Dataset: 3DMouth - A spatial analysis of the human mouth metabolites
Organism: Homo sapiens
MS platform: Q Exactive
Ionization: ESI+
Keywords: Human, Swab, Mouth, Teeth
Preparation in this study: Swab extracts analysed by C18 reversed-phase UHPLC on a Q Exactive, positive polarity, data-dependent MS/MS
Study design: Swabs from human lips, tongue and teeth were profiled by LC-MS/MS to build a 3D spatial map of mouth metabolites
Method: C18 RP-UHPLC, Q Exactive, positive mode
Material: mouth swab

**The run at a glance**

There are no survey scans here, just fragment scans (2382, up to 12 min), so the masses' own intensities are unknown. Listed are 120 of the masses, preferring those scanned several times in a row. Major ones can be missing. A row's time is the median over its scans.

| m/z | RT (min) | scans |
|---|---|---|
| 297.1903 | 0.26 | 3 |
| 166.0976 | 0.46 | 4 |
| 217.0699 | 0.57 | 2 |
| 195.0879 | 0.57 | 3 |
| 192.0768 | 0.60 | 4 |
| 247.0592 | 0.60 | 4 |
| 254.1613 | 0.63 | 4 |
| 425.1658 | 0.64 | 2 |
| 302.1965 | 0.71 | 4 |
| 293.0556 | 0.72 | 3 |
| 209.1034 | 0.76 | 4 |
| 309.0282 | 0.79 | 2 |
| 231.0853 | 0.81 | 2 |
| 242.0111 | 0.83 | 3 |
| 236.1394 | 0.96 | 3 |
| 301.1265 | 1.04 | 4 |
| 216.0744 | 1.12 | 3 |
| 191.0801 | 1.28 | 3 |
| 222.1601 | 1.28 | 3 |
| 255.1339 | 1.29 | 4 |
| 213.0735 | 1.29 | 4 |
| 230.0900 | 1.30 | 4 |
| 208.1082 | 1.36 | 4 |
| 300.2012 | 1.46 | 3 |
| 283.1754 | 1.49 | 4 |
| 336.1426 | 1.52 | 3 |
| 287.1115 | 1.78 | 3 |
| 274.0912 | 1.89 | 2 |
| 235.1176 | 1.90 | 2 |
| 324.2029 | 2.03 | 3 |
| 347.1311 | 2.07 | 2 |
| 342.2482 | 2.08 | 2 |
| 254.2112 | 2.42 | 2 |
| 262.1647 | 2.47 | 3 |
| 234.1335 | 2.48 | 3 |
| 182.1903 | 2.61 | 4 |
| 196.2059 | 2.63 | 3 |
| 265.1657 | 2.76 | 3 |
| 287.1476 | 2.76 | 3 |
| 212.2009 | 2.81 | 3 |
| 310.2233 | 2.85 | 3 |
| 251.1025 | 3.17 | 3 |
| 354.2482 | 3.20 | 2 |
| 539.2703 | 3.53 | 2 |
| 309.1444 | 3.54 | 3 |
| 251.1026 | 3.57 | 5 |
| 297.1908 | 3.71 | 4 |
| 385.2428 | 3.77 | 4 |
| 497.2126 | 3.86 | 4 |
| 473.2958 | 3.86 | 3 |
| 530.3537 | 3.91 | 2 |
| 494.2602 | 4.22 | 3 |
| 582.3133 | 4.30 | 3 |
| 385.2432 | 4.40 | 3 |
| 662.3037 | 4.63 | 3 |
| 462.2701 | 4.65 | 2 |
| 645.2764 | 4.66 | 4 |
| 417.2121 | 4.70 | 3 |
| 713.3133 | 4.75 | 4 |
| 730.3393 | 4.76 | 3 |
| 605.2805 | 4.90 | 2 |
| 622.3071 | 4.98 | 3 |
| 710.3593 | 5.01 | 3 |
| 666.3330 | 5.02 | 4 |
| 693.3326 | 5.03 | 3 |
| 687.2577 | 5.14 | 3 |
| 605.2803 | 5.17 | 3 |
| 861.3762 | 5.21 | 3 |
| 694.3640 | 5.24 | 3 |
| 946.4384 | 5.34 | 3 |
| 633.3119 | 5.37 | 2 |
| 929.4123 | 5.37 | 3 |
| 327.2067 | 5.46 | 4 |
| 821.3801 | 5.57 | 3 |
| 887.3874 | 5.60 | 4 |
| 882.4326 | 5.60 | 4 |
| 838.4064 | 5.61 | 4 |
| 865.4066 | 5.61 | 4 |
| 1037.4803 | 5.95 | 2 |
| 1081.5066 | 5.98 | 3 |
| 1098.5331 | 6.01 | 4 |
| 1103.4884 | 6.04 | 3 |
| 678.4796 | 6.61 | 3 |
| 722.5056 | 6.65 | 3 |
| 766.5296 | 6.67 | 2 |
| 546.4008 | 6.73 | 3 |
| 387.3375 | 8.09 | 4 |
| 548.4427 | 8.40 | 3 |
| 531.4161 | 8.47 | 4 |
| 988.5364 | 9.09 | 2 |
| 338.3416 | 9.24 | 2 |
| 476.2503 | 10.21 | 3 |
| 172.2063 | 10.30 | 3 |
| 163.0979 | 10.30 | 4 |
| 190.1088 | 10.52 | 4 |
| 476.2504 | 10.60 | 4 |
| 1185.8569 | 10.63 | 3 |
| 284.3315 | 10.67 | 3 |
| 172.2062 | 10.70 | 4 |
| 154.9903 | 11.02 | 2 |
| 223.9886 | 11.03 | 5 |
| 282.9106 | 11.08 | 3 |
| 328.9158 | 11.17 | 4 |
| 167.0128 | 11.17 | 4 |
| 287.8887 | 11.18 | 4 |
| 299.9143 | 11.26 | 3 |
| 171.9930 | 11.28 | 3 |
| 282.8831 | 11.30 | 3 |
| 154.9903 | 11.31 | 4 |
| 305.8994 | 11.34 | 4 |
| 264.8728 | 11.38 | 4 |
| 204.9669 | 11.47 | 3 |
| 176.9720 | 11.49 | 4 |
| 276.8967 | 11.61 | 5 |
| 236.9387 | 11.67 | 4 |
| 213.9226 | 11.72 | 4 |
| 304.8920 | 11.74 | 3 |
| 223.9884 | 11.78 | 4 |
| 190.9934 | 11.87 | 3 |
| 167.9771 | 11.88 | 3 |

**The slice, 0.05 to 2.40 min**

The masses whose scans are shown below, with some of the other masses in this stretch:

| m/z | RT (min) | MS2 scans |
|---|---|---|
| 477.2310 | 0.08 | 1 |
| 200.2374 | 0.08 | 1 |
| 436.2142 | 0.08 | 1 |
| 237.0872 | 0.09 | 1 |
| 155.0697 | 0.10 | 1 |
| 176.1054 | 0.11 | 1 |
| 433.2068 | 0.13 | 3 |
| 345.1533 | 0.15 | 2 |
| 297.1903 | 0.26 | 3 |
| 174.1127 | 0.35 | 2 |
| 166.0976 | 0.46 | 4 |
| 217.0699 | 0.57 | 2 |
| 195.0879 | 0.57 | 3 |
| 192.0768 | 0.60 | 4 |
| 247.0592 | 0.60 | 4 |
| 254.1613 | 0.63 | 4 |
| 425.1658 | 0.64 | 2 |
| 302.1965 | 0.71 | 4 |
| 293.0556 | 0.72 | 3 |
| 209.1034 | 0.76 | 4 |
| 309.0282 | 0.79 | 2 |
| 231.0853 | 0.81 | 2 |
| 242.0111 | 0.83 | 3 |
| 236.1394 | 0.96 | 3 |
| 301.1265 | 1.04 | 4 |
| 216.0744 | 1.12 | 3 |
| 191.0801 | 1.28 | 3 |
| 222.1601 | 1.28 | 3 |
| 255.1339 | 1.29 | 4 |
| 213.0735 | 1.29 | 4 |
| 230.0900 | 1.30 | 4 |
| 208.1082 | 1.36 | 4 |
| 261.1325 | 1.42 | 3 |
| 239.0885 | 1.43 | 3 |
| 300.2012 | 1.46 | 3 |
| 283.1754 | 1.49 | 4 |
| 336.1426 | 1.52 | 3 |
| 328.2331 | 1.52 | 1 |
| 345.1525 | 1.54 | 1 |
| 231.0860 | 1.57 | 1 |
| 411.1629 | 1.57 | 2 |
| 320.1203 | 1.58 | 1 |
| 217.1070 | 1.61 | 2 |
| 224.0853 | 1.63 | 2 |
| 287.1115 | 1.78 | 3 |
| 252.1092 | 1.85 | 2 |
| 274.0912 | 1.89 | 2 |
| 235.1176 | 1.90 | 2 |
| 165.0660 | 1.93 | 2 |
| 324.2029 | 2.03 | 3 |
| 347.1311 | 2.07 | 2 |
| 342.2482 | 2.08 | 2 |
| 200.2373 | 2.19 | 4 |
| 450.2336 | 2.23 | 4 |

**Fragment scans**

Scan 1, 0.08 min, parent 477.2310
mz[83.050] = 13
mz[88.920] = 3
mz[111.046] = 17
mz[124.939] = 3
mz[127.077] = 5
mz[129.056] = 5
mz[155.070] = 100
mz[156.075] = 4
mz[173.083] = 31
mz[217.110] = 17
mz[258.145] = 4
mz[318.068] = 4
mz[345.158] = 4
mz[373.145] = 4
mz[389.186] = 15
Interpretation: C22H37O11+; most likely C22H36O11 as [M+H]+. No structure assigned. Estimated probability 0.77.
Chance of each structure for C22H36O11 [M+H]+:
O=C1CCCCC(=O)OCCOCCOC(=O)CCCCC(=O)OCCOCCOCCO1 (in silico): 0.20
not listed: 0.80
Annotated peaks:
345.158 C16H25O8+ loss of C6H12O3
129.056 C6H9O3+
127.077 C7H11O2+
111.046 C6H7O2+
83.050 C5H7O+

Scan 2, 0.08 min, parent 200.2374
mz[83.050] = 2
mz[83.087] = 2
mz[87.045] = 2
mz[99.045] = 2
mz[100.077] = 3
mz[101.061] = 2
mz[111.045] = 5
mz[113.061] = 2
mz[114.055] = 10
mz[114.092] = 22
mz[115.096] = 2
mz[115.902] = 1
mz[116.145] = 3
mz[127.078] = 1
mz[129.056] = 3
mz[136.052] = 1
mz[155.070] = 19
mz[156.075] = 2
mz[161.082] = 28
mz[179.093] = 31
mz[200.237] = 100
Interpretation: Ion formula probably C13H30N+. This scan alone may not settle the call.

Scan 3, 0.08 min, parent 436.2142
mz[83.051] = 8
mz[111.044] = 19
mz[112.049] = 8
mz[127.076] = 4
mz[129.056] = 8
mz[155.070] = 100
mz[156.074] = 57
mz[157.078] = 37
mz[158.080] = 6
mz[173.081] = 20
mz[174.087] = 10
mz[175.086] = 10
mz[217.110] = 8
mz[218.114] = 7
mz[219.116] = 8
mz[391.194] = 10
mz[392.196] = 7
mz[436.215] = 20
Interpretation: Reads as magnesium adduct ion (MgC16H34N3O9+). Estimated probability 0.76.

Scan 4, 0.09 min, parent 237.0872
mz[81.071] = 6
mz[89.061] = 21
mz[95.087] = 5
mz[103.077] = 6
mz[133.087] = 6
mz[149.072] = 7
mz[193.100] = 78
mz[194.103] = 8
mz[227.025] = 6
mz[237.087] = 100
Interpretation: Low-mass fragments fit 95.087 C7H11+, 89.061 C4H9O2+, 81.071 C6H9+. Possible markers: 89.061 (polyethylene glycol unit). Formula candidates: C9H18O5P+, score 0.24. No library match.

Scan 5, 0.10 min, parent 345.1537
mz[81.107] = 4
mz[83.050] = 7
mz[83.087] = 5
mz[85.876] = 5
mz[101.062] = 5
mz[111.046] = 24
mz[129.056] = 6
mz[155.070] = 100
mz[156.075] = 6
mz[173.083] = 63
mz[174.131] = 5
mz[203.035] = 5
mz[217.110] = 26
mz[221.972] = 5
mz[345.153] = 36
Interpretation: Ion formula probably C16H25O8+. Possibly formed in the source. Estimated probability 0.59.
Annotated peaks:
345.153 C16H25O8+ (precursor)
129.056 C6H9O3+
111.046 C6H7O2+
83.087 C6H11+
83.050 C5H7O+

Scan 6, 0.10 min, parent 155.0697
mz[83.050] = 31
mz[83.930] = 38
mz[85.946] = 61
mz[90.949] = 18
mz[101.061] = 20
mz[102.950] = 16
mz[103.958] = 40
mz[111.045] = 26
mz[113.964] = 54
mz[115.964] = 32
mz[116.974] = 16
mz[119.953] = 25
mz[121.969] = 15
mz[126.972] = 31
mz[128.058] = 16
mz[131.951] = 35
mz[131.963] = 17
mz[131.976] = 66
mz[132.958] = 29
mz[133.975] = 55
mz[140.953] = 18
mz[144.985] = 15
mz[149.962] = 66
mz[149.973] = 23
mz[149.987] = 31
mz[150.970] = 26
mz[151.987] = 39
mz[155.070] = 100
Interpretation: Ion formula probably C8H11O3+. This scan alone may not settle the call. Some main peaks are unassigned, so the spectrum may be mixed.

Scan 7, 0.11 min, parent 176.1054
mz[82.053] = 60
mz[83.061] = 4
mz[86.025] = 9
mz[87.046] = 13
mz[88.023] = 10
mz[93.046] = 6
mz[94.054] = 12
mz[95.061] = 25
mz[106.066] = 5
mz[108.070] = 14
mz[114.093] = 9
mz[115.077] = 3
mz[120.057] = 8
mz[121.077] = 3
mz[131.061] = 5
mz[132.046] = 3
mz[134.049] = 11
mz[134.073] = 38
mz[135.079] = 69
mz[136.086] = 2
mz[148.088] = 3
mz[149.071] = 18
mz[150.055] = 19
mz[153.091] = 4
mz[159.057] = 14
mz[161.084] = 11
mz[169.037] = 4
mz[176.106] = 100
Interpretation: Ion formula probably C11H14NO+. This scan alone may not settle the call.

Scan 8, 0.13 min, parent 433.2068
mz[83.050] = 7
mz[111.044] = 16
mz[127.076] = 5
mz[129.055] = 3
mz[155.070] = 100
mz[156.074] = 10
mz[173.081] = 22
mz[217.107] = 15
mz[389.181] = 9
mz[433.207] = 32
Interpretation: [M+H]+ of C20H32O10; best candidate, uncertain: 1,4,7,14,17,20-hexaoxacyclohexacosane-8,13,21,26-tetrone, O=C1CCCCC(=O)OCCOCCOC(=O)CCCCC(=O)OCCOCCO1. Estimated probability 0.67. Likely class: Carboxylic acids and derivatives.
Chance of each structure for C20H32O10 [M+H]+:
1,4,7,14,17,20-hexaoxacyclohexacosane-8,13,21,26-tetrone, O=C1CCCCC(=O)OCCOCCOC(=O)CCCCC(=O)OCCOCCO1: 0.67
not listed: 0.33
Annotated peaks:
433.207 C20H33O10+ (precursor)
389.181 C18H29O9+ loss of C2H4O
217.107 C10H17O5+
127.076 C7H11O2+
111.044 C6H7O2+
83.050 C5H7O+

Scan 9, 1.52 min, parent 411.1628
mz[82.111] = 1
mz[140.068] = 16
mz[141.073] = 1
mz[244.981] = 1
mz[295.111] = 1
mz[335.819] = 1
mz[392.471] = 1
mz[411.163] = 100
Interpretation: Composition C18H28NaO9+; not identified further. Another ion of the same compound would help confirm this.

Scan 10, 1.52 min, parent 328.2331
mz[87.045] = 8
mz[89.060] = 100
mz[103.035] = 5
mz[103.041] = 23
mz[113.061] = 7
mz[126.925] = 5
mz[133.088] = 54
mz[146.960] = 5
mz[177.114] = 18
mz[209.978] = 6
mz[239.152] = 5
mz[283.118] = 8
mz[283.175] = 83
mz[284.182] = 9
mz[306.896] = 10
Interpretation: [M+NH4]+ of C14H30O7; best candidate, uncertain: CCOCCOCCOCCOCCOCCOCCO. Estimated probability 0.60. Likely class: Organooxygen compounds.
Chance of each structure for C14H30O7 [M+NH4]+:
CCOCCOCCOCCOCCOCCOCCO: 0.60
not listed: 0.40
Annotated peaks:
283.175 C12H27O7+ loss of C2H7N
177.114 C8H17O4+
113.061 C6H9O2+
103.041 C4H7O3+
89.060 C4H9O2+
87.045 C4H7O2+

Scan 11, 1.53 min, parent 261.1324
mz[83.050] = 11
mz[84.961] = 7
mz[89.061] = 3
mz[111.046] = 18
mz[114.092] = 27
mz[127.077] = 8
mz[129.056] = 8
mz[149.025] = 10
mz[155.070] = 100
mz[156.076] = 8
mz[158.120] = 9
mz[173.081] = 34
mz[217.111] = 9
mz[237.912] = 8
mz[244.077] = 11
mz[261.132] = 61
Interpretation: Reads as magnesium adduct ion (MgC12H19N3O2+). Estimated probability 0.65.

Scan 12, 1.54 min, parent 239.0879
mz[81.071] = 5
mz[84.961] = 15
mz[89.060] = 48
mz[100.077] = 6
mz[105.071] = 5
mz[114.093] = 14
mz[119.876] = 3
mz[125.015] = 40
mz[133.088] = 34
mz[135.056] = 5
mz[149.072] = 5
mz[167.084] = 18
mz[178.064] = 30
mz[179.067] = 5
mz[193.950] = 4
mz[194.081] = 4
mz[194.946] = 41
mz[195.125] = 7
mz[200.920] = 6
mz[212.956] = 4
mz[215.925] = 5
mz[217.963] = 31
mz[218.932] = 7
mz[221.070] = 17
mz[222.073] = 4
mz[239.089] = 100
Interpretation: Ion formula probably C10H16NaO5+. Another ion of the same compound would help confirm this. Some main peaks are unassigned, so the spectrum may be mixed.

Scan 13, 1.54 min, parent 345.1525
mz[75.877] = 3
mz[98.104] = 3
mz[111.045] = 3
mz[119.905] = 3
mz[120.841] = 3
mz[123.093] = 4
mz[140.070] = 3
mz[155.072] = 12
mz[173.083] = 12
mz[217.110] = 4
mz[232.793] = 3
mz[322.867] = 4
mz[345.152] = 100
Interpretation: Ion formula probably C14H26NaO8+. Another ion of the same compound would help confirm this.

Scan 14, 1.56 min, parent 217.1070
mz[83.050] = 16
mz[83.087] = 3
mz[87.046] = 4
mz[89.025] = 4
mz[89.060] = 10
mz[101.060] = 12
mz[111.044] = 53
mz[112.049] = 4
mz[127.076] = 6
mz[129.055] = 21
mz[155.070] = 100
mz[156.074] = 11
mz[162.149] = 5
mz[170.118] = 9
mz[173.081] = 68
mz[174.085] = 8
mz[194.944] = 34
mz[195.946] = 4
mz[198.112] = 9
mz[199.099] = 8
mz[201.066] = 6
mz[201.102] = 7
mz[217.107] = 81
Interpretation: Ion formula probably C10H17O5+. Estimated probability 0.86.
Annotated peaks:
217.107 C10H17O5+ (precursor)
129.055 C6H9O3+ loss of C4H8O2
127.076 C7H11O2+ loss of C3H6O3
111.044 C6H7O2+ loss of C4H10O3
101.060 C5H9O2+ loss of C5H8O3
89.060 C4H9O2+ loss of C6H8O3
89.025 C3H5O3+ loss of C7H12O2
87.046 C4H7O2+ loss of C6H10O3
83.050 C5H7O+ loss of C5H10O4

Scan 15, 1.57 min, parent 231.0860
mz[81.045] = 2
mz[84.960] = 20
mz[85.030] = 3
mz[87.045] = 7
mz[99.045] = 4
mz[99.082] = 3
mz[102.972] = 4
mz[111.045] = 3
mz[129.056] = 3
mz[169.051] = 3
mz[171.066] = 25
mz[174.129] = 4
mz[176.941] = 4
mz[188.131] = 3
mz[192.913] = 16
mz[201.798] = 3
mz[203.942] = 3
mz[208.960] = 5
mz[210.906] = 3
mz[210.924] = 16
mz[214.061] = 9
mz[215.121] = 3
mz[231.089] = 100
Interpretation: Mass differences fit NH3 to 214.061, C2H4O2 to 171.066, C5H8O4 to 99.045, C6H10O4 to 85.030. Low-mass fragments fit 87.045 C4H7O2+, 85.030 C4H5O2+, 81.045 C4H5N2+. No formula scored well. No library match.

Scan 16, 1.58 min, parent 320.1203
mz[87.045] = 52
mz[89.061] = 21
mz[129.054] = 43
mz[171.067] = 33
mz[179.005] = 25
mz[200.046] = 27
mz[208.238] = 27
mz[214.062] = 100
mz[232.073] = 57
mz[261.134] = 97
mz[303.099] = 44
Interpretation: Low-mass fragments fit 89.061 C4H9O2+, 87.045 C4H7O2+. Possible markers: 89.061 (polyethylene glycol unit). No formula scored well. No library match.

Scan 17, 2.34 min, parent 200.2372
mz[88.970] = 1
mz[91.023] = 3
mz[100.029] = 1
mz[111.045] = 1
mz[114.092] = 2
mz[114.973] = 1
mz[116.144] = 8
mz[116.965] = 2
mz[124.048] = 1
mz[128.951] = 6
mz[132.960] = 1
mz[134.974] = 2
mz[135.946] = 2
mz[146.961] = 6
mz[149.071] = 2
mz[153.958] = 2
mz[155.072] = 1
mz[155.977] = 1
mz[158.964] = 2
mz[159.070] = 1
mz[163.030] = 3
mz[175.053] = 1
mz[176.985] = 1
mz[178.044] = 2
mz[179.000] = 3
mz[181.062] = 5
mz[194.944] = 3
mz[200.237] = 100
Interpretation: Ion formula probably C13H30N+.

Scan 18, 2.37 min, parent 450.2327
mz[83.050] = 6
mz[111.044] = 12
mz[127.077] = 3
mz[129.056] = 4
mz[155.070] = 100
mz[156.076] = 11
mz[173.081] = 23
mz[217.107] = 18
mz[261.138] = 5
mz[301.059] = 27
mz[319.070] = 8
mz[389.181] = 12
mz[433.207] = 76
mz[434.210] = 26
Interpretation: Likely 1,4,7,14,17,20-hexaoxacyclohexacosane-8,13,21,26-tetrone, O=C1CCCCC(=O)OCCOCCOC(=O)CCCCC(=O)OCCOCCO1 (C20H32O10, [M+NH4]+). Estimated probability 0.73. Likely class: Carboxylic acids and derivatives.
Chance of each structure for C20H32O10 [M+NH4]+:
1,4,7,14,17,20-hexaoxacyclohexacosane-8,13,21,26-tetrone, O=C1CCCCC(=O)OCCOCCOC(=O)CCCCC(=O)OCCOCCO1: 0.73
not listed: 0.27
Annotated peaks:
433.207 C20H33O10+ loss of NH3
389.181 C18H29O9+ loss of C2H7NO
217.107 C10H17O5+
111.044 C6H7O2+
83.050 C5H7O+

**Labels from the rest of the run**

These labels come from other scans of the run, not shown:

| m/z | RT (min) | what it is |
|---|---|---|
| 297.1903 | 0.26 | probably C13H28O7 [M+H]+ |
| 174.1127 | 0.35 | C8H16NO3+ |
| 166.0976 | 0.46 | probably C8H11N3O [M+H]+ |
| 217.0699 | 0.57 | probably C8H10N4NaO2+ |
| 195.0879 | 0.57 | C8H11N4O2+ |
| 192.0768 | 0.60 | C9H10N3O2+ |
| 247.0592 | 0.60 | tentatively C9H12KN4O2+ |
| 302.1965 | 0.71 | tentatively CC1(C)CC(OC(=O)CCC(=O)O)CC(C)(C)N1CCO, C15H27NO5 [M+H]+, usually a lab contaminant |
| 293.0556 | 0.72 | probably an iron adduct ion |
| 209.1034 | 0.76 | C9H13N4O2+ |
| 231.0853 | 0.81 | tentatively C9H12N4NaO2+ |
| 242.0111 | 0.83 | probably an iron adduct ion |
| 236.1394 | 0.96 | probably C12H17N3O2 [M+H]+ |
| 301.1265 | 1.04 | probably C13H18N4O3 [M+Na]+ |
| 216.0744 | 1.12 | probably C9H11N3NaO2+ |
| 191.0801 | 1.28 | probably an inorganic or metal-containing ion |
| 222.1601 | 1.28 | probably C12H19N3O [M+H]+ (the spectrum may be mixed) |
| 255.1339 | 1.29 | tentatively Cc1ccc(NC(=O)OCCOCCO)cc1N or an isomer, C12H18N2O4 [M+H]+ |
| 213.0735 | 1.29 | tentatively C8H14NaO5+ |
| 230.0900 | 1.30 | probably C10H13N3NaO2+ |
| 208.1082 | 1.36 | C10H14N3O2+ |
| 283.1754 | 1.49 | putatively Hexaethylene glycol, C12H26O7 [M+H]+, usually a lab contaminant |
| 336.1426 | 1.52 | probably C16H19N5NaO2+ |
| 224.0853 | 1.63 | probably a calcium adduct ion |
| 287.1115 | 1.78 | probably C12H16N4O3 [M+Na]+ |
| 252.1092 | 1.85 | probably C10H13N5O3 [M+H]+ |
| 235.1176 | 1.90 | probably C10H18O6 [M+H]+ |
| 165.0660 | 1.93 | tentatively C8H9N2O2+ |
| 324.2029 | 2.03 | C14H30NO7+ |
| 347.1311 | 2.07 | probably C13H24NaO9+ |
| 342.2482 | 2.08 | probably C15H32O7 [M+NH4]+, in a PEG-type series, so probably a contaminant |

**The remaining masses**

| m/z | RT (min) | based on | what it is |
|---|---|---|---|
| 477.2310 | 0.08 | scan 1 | probably C22H36O11 [M+H]+ |
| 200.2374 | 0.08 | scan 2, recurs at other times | tentatively C13H30N+ (perhaps background, or a peak's tail) |
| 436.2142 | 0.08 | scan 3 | probably a magnesium adduct ion |
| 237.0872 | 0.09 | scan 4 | unknown |
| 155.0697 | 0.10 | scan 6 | tentatively C8H11O3+ (the spectrum may be mixed) |
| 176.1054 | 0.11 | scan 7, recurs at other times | tentatively C11H14NO+ (perhaps background, or a peak's tail) |
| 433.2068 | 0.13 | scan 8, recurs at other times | tentatively 1,4,7,14,17,20-hexaoxacyclohexacosane-8,13,21,26-tetrone, C20H32O10 [M+H]+, usually a lab contaminant (perhaps background, or a peak's tail) |
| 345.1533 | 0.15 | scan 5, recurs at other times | tentatively C16H25O8+ (perhaps background, or a peak's tail) |
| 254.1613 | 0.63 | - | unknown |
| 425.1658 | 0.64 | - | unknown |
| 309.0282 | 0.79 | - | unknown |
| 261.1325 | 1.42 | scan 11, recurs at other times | probably a magnesium adduct ion (perhaps background, or a peak's tail) |
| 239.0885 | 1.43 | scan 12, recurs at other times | tentatively C10H16NaO5+ (the spectrum may be mixed) (perhaps background, or a peak's tail) |
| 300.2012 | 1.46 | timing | probably [M+NH4]+ of the molecule that gives 283.1754 (putatively Hexaethylene glycol), usually a lab contaminant |
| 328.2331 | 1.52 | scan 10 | tentatively CCOCCOCCOCCOCCOCCOCCO, C14H30O7 [M+NH4]+, usually a lab contaminant |
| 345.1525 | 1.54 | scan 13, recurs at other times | tentatively C14H26NaO8+ (perhaps background, or a peak's tail) |
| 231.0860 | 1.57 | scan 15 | unknown |
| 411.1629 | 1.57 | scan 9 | probably C18H28NaO9+ |
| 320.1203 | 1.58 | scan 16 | unknown |
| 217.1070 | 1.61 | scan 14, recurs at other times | tentatively C10H17O5+ (perhaps background, or a peak's tail) |
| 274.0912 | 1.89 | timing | probably [M+Na]+ of the molecule that gives 252.1092 (C10H13N5O3) |
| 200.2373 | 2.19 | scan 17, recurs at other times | tentatively C13H30N+ (perhaps background, or a peak's tail) |
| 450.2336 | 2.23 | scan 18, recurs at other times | likely 1,4,7,14,17,20-hexaoxacyclohexacosane-8,13,21,26-tetrone, C20H32O10 [M+NH4]+, usually a lab contaminant (perhaps background, or a peak's tail) |

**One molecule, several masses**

- At 1.49 min, 2 masses probably come from one molecule, putatively Hexaethylene glycol (C12H26O7), usually a lab contaminant: 283.1754 [M+H]+ and 300.2012 [M+NH4]+.
- At 1.85 min, 2 masses probably come from one molecule, C10H13N5O3: 252.1092 [M+H]+ and 274.0912 [M+Na]+.